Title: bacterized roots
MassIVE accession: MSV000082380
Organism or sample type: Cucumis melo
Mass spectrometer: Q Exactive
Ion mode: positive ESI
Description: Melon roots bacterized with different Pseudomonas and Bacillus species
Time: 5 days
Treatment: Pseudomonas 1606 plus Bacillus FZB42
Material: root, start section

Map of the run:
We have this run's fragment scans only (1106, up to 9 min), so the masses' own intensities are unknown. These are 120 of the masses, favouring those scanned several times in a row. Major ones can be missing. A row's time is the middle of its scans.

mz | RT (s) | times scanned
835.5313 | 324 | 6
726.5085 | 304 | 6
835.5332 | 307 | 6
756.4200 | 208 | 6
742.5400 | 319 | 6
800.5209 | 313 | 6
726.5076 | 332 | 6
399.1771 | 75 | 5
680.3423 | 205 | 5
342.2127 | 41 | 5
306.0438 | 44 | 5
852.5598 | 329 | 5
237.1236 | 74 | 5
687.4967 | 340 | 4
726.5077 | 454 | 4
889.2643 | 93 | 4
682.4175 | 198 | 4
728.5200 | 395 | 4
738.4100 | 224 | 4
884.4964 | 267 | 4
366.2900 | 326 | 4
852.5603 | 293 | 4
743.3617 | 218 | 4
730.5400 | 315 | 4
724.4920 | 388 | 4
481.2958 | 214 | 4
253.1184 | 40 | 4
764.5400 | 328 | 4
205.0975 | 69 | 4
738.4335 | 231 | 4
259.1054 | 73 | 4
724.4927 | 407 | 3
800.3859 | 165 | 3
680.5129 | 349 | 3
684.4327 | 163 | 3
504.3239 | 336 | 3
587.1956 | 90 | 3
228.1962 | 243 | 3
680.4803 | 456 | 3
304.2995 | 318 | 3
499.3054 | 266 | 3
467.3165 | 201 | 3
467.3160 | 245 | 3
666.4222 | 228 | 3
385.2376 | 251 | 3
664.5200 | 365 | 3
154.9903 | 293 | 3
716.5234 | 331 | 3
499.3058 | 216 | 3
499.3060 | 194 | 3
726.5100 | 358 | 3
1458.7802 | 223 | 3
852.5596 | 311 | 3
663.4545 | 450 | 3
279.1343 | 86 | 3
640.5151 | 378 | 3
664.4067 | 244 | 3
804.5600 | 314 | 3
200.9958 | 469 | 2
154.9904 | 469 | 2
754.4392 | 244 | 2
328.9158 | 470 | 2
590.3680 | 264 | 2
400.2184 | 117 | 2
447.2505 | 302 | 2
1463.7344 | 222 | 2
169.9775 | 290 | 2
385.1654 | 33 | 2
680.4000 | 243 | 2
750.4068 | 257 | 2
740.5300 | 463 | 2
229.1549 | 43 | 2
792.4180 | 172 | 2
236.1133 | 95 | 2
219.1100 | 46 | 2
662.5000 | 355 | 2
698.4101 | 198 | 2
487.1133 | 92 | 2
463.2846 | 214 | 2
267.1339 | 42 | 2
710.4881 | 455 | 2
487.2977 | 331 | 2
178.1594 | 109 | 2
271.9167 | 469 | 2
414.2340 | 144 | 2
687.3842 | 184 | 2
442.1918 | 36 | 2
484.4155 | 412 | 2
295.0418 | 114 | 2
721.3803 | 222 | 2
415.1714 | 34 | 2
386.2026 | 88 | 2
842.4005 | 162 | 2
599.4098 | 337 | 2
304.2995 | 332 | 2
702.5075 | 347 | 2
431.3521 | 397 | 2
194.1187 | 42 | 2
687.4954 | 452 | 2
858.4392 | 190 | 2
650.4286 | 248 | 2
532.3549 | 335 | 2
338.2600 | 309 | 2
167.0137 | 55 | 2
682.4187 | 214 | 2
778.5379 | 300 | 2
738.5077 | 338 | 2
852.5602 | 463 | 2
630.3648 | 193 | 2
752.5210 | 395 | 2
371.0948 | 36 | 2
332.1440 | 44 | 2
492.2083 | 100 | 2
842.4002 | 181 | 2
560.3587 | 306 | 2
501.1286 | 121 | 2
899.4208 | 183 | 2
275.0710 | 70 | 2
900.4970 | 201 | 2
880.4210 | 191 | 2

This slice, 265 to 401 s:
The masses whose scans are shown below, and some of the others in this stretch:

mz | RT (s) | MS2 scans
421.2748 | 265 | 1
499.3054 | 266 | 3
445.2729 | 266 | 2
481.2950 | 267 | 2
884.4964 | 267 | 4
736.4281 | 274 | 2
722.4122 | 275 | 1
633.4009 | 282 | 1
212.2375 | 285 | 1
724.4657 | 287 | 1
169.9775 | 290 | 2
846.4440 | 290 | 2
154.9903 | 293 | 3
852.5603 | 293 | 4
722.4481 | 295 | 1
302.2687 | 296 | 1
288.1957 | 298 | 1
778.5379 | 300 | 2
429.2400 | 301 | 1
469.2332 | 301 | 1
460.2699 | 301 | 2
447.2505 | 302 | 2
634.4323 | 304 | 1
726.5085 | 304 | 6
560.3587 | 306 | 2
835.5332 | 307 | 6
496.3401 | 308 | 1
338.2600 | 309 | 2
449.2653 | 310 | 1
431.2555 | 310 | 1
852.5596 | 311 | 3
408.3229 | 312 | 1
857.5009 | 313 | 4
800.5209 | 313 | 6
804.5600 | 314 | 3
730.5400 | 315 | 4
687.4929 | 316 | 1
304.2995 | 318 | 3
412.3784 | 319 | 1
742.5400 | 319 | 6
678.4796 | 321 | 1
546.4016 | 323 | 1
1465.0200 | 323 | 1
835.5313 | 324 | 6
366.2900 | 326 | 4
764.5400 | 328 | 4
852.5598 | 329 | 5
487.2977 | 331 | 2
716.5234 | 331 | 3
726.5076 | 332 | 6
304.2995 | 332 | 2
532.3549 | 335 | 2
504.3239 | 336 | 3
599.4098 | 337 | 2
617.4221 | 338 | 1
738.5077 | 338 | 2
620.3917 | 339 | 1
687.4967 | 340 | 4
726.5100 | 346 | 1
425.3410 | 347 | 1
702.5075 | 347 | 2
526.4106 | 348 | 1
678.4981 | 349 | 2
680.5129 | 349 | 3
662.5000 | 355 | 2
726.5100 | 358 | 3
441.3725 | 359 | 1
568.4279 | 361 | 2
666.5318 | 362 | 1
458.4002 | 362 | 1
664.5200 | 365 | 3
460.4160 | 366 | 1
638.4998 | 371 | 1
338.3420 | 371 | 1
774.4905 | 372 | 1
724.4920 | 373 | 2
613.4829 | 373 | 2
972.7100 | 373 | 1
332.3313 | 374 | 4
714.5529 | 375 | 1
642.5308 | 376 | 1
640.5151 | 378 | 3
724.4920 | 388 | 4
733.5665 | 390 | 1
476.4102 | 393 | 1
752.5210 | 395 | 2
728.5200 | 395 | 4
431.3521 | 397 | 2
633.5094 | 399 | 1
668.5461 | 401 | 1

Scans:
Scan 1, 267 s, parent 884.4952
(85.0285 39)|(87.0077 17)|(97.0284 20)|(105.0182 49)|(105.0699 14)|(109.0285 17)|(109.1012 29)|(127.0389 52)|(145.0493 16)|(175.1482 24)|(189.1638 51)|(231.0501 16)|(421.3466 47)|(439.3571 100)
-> Assigned ions: 439.3571 C30H47O2+, 189.1638 C14H21+, 127.0389 C6H7O3+, 105.0182 C3H5O4+. C45H74NO16+; most likely C45H70O16 as [M+NH4]+. No structure assigned. Confidence 0.96.

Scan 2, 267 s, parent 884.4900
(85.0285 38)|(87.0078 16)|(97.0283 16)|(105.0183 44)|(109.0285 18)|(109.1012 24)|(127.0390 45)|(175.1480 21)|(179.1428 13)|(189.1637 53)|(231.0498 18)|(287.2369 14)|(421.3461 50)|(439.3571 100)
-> Low-mass fragments fit 127.0390 C6H7O3+, 109.1012 C8H13+, 109.0285 C6H5O2+, 105.0183 C3H5O4+, 85.0285 C4H5O2+.

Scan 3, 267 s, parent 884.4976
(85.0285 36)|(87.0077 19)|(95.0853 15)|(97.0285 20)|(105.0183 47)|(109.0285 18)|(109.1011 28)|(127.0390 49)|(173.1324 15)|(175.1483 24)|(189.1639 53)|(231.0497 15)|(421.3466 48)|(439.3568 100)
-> Fragments: 439.3568 C30H47O2+, 189.1639 C14H21+. C45H74NO16+; most likely C45H70O16 as [M+NH4]+. No structure assigned. Confidence 0.96.

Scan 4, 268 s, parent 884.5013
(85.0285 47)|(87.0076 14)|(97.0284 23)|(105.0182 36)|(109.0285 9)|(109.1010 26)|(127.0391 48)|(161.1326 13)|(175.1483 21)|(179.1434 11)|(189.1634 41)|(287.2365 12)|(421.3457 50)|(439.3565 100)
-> Assigned ions: 439.3565 C30H47O2+, 421.3457 C30H45O+, 189.1634 C14H21+, 127.0391 C6H7O3+, 105.0182 C3H5O4+, 85.0285 C4H5O2+. C45H74NO16+; most likely C45H70O16 as [M+NH4]+. No structure assigned. Confidence 0.96.

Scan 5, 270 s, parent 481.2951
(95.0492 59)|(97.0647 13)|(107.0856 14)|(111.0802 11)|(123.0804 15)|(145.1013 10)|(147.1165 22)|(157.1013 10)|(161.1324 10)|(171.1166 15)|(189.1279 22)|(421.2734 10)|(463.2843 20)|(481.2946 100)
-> Fragments: 189.1279 C13H17O+, 147.1165 C11H15+, 95.0492 C6H7O+. The ion is C30H41O5+. Confidence 1.00.

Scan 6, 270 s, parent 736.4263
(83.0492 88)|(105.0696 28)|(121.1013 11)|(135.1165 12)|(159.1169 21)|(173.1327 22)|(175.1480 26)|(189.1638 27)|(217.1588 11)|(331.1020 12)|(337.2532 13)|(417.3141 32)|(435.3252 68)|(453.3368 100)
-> Assigned ions: 453.3368 C30H45O3+, 83.0492 C5H7O+. C39H62NO12+; most likely C39H58O12 as [M+NH4]+. No structure assigned. Confidence 0.91.

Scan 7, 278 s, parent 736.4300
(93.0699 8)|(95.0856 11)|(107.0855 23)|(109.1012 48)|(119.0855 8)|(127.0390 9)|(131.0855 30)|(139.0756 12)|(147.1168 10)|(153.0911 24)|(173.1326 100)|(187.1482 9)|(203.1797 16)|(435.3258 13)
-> C39H62NO12+; most likely C39H58O12 as [M+NH4]+. No structure assigned. A better scan would help confirm this. Confidence 0.71.

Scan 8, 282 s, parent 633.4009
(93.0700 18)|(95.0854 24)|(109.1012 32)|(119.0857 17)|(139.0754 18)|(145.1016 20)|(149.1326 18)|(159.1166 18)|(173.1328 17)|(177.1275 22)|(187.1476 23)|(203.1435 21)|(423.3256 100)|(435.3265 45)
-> Peaks explained: 435.3265 C30H43O2+, 423.3256 C29H43O2+, 109.1012 C8H13+, 95.0854 C7H11+. The ion is C36H57O9+. Confidence 0.99.

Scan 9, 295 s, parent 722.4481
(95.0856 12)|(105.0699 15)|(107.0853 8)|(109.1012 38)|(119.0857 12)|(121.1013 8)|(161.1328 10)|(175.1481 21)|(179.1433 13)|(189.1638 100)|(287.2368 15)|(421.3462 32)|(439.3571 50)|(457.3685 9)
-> Fragment formulas: 439.3571 C30H47O2+, 421.3462 C30H45O+, 287.2368 C20H31O+, 189.1638 C14H21+, 175.1481 C13H19+, 109.1012 C8H13+. C39H64NO11+; most likely C39H60O11 as [M+NH4]+. No structure assigned. Confidence 0.97.

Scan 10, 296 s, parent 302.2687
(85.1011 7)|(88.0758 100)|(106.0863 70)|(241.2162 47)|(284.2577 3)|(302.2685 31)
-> Assigned ions: 241.2162 C15H29O2+, 106.0863 C4H12NO2+, 88.0758 C4H10NO+. C17H36NO3+; most likely C17H35NO3 as [M+H]+. No structure assigned. Confidence 1.00.
Structure candidates for C17H35NO3 [M+H]+, most likely first: N,N-bis(2-hydroxyethyl)tridecanamide, CCCCCCCCCCCCC(=O)N(CCO)CCO 0.48; 2-(2-hydroxyethylamino)ethyl tridecanoate, CCCCCCCCCCCCC(=O)OCCNCCO 0.06; none of these 0.46

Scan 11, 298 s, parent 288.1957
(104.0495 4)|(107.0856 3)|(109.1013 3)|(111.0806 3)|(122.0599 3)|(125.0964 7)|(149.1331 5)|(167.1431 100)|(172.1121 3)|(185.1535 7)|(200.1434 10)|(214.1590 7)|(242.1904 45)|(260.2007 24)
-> Assigned ions: 260.2007 C17H26NO+, 242.1904 C17H24N+, 214.1590 C15H20N+, 200.1434 C14H18N+, 167.1431 C11H19O+, 125.0964 C8H13O+. The ion is C18H26NO2+. Confidence 0.99.

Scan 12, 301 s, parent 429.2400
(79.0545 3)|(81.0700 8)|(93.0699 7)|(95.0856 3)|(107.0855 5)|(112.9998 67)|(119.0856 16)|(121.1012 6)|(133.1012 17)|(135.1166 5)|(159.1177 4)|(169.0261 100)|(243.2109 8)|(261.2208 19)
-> The ion is C22H38O6P+. This ion alone may not settle the call. Confidence 0.94.

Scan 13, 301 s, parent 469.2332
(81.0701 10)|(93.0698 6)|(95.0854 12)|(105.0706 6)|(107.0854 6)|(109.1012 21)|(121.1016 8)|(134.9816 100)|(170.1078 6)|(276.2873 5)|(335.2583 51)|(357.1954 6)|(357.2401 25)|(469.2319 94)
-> Assigned product ions: 335.2583 C21H35O3+, 134.9816 CH5NaO4P+. C22H39NaO7P+; most likely C22H39O7P as [M+Na]+. No structure assigned. Confidence 0.95.

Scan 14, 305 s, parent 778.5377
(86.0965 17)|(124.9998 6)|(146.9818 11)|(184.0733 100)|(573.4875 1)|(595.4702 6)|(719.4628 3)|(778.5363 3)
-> Peaks explained: 146.9818 C2H5NaO4P+, 86.0965 C5H12N+. The ion is C42H78NNaO8P+. Confidence 0.97.

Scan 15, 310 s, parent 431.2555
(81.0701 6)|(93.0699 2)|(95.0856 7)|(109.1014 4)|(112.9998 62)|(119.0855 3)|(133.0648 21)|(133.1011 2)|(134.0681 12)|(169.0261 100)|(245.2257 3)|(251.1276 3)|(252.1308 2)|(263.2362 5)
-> The ion is C22H40O6P+. This ion alone may not settle the call. Confidence 0.92.

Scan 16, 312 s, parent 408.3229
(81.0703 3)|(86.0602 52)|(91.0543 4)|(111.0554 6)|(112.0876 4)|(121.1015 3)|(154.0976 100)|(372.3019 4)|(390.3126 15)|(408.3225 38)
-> The ion is C23H42N3O3+. Confidence 0.97.

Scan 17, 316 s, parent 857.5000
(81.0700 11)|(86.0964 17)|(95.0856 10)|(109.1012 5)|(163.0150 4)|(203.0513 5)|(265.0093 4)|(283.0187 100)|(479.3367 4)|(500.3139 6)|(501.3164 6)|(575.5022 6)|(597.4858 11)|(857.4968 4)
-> Low-mass fragments fit 109.1012 C8H13+, 95.0856 C7H11+, 86.0964 C5H12N+, 81.0700 C6H9+. Often a marker: 86.0964 (leucine or isoleucine immonium); isomers are possible.

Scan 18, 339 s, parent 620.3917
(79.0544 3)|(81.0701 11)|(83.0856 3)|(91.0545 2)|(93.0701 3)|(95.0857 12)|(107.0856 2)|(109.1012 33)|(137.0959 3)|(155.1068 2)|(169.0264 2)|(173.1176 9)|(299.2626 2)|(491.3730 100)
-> Fragments: 491.3730 C30H51O5+, 109.1012 C8H13+, 95.0857 C7H11+. Tentative composition C31H59NO9P+. Confidence 0.66.
Structure candidates for C31H55O9P [M+NH4]+, most likely first: CCCCCC=CCC=CCCCCCCCC(=O)OCC(COP(=O)(O)OC)OC(=O)CCCCCCCC=O (in silico) 0.13; CCCCCC=CCC=CCCCCCCCC(=O)OC(COC(=O)CCCCCCCC=O)COP(=O)(O)OC (in silico) 0.03; none of these 0.84

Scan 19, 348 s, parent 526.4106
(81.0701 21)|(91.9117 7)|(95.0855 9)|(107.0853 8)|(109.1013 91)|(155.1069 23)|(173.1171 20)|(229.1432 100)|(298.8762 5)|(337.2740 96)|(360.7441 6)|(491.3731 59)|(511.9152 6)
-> Assigned ions: 491.3731 C30H51O5+, 337.2740 C21H37O3+, 229.1432 C12H21O4+, 155.1069 C9H15O2+, 109.1013 C8H13+, 81.0701 C6H9+. The ion is C30H56NO6+. Confidence 1.00.

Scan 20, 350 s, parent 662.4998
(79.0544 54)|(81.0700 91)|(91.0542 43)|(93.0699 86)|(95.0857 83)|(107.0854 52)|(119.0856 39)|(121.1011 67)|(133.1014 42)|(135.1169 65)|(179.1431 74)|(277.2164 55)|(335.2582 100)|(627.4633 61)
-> Peaks explained: 335.2582 C21H35O3+, 81.0700 C6H9+. C39H68NO7+; most likely C39H64O7 as [M+NH4]+. No structure assigned. Confidence 0.96.

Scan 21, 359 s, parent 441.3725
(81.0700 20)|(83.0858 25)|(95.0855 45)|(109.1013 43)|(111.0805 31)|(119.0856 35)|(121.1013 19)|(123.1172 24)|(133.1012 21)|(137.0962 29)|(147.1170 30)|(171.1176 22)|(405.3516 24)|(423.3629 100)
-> Fragment formulas: 423.3629 C30H47O+, 147.1170 C11H15+, 119.0856 C9H11+, 111.0805 C7H11O+, 109.1013 C8H13+, 95.0855 C7H11+. The ion is C30H49O2+. Confidence 1.00. Class: Steroids and steroid derivatives.

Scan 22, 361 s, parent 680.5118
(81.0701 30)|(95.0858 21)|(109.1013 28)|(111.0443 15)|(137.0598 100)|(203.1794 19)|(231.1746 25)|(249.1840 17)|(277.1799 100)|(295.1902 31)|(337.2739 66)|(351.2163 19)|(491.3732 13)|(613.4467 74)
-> Assigned product ions: 613.4467 C38H61O6+, 337.2739 C21H37O3+, 277.1799 C17H25O3+, 137.0598 C8H9O2+. C39H70NO8+; most likely C39H66O8 as [M+NH4]+. No structure assigned. Confidence 0.96.

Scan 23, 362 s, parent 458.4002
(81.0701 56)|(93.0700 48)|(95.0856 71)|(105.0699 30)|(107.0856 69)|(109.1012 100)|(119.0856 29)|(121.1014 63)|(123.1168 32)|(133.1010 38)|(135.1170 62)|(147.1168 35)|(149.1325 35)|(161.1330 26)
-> Assigned ions: 109.1012 C8H13+, 107.0856 C8H11+, 95.0856 C7H11+. C30H52NO2+; most likely C30H48O2 as [M+NH4]+. No structure assigned. Confidence 0.93. Class: Prenol lipids.

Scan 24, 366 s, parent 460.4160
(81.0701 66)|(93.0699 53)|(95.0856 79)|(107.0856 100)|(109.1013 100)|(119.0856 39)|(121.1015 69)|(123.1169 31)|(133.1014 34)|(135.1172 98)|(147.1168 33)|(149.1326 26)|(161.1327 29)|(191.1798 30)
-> Fragment formulas: 109.1013 C8H13+, 107.0856 C8H11+. C30H54NO2+; most likely C30H50O2 as [M+NH4]+. No structure assigned. Confidence 0.93.
Structure candidates for C30H50O2 [M+NH4]+, most likely first: diepoxysqualene, CC(=CCCC=C(C)CCC=C(C)CCC1OC1(C)C)CCC=C(C)CCC1OC1(C)C 0.20; CC(=CCCC=C(C)CCC1OC1(C)C)CCC=C(C)CCC=C(C)CCC1OC1(C)C 0.03; none of these 0.77

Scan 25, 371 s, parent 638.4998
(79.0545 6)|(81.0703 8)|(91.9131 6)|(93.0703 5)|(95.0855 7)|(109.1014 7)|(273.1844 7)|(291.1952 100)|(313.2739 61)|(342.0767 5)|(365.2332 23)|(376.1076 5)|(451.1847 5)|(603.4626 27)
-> Precursor loses H2O + NH3 to 603.4626. Peaks explained: 603.4626 C37H63O6+, 365.2332 C21H33O5+, 313.2739 C19H37O3+, 291.1952 C18H27O3+, 95.0855 C7H11+, 81.0703 C6H9+. Tentative composition C37H68NO7+.

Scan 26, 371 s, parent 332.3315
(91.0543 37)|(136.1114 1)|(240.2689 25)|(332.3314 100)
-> Assigned ions: 240.2689 C16H34N+, 91.0543 C7H7+. Tentatively Benzyl-dimethyl-tetradecylammonium, CCCCCCCCCCCCCC[N+](C)(C)Cc1ccccc1 or a related isomer (C23H42N, [M]+). Confidence 0.60.

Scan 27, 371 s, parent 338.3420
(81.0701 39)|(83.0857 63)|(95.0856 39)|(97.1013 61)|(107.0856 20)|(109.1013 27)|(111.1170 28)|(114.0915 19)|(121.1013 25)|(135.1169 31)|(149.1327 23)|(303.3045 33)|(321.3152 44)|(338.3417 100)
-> Precursor loses NH3 to 321.3152, H2O + NH3 to 303.3045. Peaks explained: 97.1013 C7H13+, 83.0857 C6H11+. C22H44NO+; most likely C22H43NO as [M+H]+. No structure assigned. Confidence 0.98.

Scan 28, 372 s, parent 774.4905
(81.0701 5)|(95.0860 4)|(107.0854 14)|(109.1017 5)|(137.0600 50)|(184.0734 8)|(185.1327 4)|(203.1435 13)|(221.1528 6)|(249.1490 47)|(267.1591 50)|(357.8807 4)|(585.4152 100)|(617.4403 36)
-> Low-mass fragments fit 107.0854 C8H11+, 81.0701 C6H9+.

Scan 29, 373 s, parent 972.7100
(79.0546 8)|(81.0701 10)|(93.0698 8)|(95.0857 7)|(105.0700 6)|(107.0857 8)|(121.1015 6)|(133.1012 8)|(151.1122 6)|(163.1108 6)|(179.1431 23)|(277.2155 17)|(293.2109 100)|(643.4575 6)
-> Low-mass fragments fit 133.1012 C10H13+, 107.0857 C8H11+, 93.0698 C7H9+, 81.0701 C6H9+, 79.0546 C6H7+.

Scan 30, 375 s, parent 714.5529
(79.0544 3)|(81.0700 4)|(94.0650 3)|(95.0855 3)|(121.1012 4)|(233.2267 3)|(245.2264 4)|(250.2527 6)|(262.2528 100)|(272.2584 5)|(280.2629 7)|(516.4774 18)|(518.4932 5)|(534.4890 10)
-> Precursor loses C6H12O6 to 534.4890. Assigned product ions: 534.4890 C34H64NO3+, 516.4774 C34H62NO2+, 262.2528 C18H32N+. Tentatively the lipid HexCer 34:2;O3 (C40H75NO9, [M+H]+). Confidence 0.63.

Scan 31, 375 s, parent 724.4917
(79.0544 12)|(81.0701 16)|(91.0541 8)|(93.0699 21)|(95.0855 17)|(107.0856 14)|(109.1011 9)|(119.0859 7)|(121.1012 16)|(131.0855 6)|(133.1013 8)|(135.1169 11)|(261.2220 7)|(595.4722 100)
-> Assigned ions: 107.0856 C8H11+, 95.0855 C7H11+, 93.0699 C7H9+, 81.0701 C6H9+. Tentative composition C40H71NO8P+. Confidence 0.86.

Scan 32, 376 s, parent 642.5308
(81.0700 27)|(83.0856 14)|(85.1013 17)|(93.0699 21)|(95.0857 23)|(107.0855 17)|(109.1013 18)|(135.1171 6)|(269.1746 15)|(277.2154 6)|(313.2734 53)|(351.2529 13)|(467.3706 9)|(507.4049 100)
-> Tentative composition C37H72NO7+. Confidence 0.51.

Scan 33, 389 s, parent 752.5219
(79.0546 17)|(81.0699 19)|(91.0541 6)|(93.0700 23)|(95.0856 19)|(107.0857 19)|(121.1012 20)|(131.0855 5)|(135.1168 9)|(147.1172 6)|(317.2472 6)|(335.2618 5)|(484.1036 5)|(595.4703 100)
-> Fragment formulas: 135.1168 C10H15+, 107.0857 C8H11+, 95.0856 C7H11+, 93.0700 C7H9+, 81.0699 C6H9+, 79.0546 C6H7+. The ion is C42H75NO8P+. Confidence 0.91.

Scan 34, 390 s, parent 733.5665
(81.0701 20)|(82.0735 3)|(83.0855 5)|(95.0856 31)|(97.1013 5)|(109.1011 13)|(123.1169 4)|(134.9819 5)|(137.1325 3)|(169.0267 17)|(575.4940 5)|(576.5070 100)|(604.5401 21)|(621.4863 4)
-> Low-mass fragments fit 109.1011 C8H13+, 95.0856 C7H11+, 83.0855 C6H11+, 81.0701 C6H9+.

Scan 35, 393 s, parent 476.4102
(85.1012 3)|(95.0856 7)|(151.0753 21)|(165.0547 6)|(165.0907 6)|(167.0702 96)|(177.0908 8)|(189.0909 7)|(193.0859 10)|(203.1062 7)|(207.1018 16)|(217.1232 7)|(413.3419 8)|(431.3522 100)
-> Precursor loses C2H7N to 431.3522. Tentative composition C30H54NO3+. The call may need more than this one scan. Confidence 0.61.

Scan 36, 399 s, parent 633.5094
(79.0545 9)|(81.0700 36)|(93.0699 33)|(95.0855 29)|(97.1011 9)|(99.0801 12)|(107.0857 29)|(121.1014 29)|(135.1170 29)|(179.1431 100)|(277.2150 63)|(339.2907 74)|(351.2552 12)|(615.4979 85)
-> Fragment formulas: 615.4979 C39H67O5+, 339.2907 C21H39O3+, 179.1431 C12H19O+. The ion is C39H69O6+. Confidence 0.99.

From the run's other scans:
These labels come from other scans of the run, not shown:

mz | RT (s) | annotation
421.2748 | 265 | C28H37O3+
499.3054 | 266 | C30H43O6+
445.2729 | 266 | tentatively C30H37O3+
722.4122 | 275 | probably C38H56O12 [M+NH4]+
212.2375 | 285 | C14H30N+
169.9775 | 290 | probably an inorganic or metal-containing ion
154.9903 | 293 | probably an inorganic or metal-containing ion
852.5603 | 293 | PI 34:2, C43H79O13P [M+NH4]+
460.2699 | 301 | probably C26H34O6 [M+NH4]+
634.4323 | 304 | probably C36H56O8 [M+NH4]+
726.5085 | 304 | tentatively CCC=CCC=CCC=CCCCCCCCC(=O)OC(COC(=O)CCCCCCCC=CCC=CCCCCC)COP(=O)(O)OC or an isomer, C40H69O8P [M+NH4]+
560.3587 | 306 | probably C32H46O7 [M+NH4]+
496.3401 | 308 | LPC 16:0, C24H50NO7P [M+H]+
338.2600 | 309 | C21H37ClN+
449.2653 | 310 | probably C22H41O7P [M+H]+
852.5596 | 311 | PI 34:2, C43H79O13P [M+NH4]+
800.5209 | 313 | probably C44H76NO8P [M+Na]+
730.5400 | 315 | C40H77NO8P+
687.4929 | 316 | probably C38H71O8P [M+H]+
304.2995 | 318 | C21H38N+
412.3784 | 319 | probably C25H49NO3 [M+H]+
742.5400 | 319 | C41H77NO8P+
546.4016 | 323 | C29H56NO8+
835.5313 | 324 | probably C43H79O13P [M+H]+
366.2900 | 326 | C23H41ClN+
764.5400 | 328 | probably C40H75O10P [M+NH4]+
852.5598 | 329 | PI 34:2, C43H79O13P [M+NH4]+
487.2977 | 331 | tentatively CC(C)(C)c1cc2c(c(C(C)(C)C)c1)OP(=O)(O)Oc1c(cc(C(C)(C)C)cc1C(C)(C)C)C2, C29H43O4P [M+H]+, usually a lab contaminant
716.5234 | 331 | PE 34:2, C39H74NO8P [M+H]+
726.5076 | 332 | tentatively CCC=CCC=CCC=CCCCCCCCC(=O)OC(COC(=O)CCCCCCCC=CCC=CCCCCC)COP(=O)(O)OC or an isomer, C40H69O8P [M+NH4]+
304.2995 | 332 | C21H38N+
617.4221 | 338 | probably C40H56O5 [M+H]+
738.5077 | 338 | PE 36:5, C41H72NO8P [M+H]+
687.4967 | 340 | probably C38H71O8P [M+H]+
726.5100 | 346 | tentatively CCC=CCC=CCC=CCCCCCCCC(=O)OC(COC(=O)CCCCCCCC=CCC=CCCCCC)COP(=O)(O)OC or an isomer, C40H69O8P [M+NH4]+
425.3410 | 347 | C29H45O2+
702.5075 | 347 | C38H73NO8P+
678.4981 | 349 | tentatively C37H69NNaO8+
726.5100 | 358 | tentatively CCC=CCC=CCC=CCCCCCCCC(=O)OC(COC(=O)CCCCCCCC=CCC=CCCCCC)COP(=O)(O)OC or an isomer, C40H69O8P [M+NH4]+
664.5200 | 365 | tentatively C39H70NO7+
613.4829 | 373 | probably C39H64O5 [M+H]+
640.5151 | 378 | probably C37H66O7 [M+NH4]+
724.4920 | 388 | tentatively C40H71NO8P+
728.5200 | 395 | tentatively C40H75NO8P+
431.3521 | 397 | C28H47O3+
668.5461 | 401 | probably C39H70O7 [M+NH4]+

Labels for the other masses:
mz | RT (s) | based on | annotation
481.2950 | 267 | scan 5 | C30H41O5+
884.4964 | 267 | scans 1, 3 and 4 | probably C45H70O16 [M+NH4]+
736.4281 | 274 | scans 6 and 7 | probably C39H58O12 [M+NH4]+
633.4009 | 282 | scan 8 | C36H57O9+
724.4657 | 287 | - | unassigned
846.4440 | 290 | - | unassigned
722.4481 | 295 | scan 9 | probably C39H60O11 [M+NH4]+
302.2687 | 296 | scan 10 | probably C17H35NO3 [M+H]+
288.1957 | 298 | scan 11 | C18H26NO2+
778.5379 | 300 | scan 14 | C42H78NNaO8P+
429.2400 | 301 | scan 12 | probably C22H38O6P+
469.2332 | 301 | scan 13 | probably C22H39O7P [M+Na]+
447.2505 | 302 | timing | probably [M+H]+ of the molecule that gives 469.2332 (C22H39O7P)
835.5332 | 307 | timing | probably [M+H]+ of the molecule that gives 852.5596 (PI 34:2)
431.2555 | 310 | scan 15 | probably C22H40O6P+
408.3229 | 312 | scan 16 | C23H42N3O3+
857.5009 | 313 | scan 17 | unassigned
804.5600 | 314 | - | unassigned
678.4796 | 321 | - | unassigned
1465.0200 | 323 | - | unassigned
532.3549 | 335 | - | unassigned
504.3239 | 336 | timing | probably [M+NH4]+ of the molecule that gives 487.2977 (C29H43O4P), usually a lab contaminant
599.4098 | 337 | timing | probably [M+H-H2O]+ of the molecule that gives 617.4221 (C40H56O5)
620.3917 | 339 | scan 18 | tentatively C31H59NO9P+
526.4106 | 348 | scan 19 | C30H56NO6+
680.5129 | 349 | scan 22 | probably C39H66O8 [M+NH4]+
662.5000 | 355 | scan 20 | probably C39H64O7 [M+NH4]+
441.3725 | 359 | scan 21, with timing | probably [M+H]+ of the molecule that gives 458.4002 (C30H48O2)
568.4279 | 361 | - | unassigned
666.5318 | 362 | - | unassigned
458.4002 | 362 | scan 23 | probably C30H48O2 [M+NH4]+
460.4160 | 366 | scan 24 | probably C30H50O2 [M+NH4]+
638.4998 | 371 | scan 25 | tentatively C37H68NO7+
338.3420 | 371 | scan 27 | probably C22H43NO [M+H]+
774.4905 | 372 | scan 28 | unassigned
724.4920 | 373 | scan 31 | tentatively C40H71NO8P+
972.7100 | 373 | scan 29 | unassigned
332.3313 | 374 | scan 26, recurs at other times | tentatively Benzyl-dimethyl-tetradecylammonium or an isomer, C23H42N [M]+, usually a lab contaminant (perhaps background, or a peak's tail)
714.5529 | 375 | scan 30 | tentatively HexCer 34:2;O3, C40H75NO9 [M+H]+
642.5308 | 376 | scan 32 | tentatively C37H72NO7+
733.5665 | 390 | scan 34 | unassigned
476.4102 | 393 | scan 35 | tentatively C30H54NO3+
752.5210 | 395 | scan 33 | C42H75NO8P+
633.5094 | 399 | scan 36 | C39H69O6+

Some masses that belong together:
- At 301 s, 2 masses probably come from one molecule, C22H39O7P: 469.2332 [M+Na]+ and 447.2505 [M+H]+.
- At 311 s, 2 masses probably come from one molecule, PI 34:2 (C43H79O13P): 852.5596 [M+NH4]+ and 835.5332 [M+H]+.
- At 331 s, 2 masses probably come from one molecule, tentatively CC(C)(C)c1cc2c(c(C(C)(C)C)c1)OP(=O)(O)Oc1c(cc(C(C)(C)C)cc1C(C)(C)C)C2 (C29H43O4P), usually a lab contaminant: 487.2977 [M+H]+ and 504.3239 [M+NH4]+.
- At 338 s, 2 masses probably come from one molecule, C40H56O5: 617.4221 [M+H]+ and 599.4098 [M+H-H2O]+.
- At 362 s, 2 masses probably come from one molecule, C30H48O2: 458.4002 [M+NH4]+ and 441.3725 [M+H]+.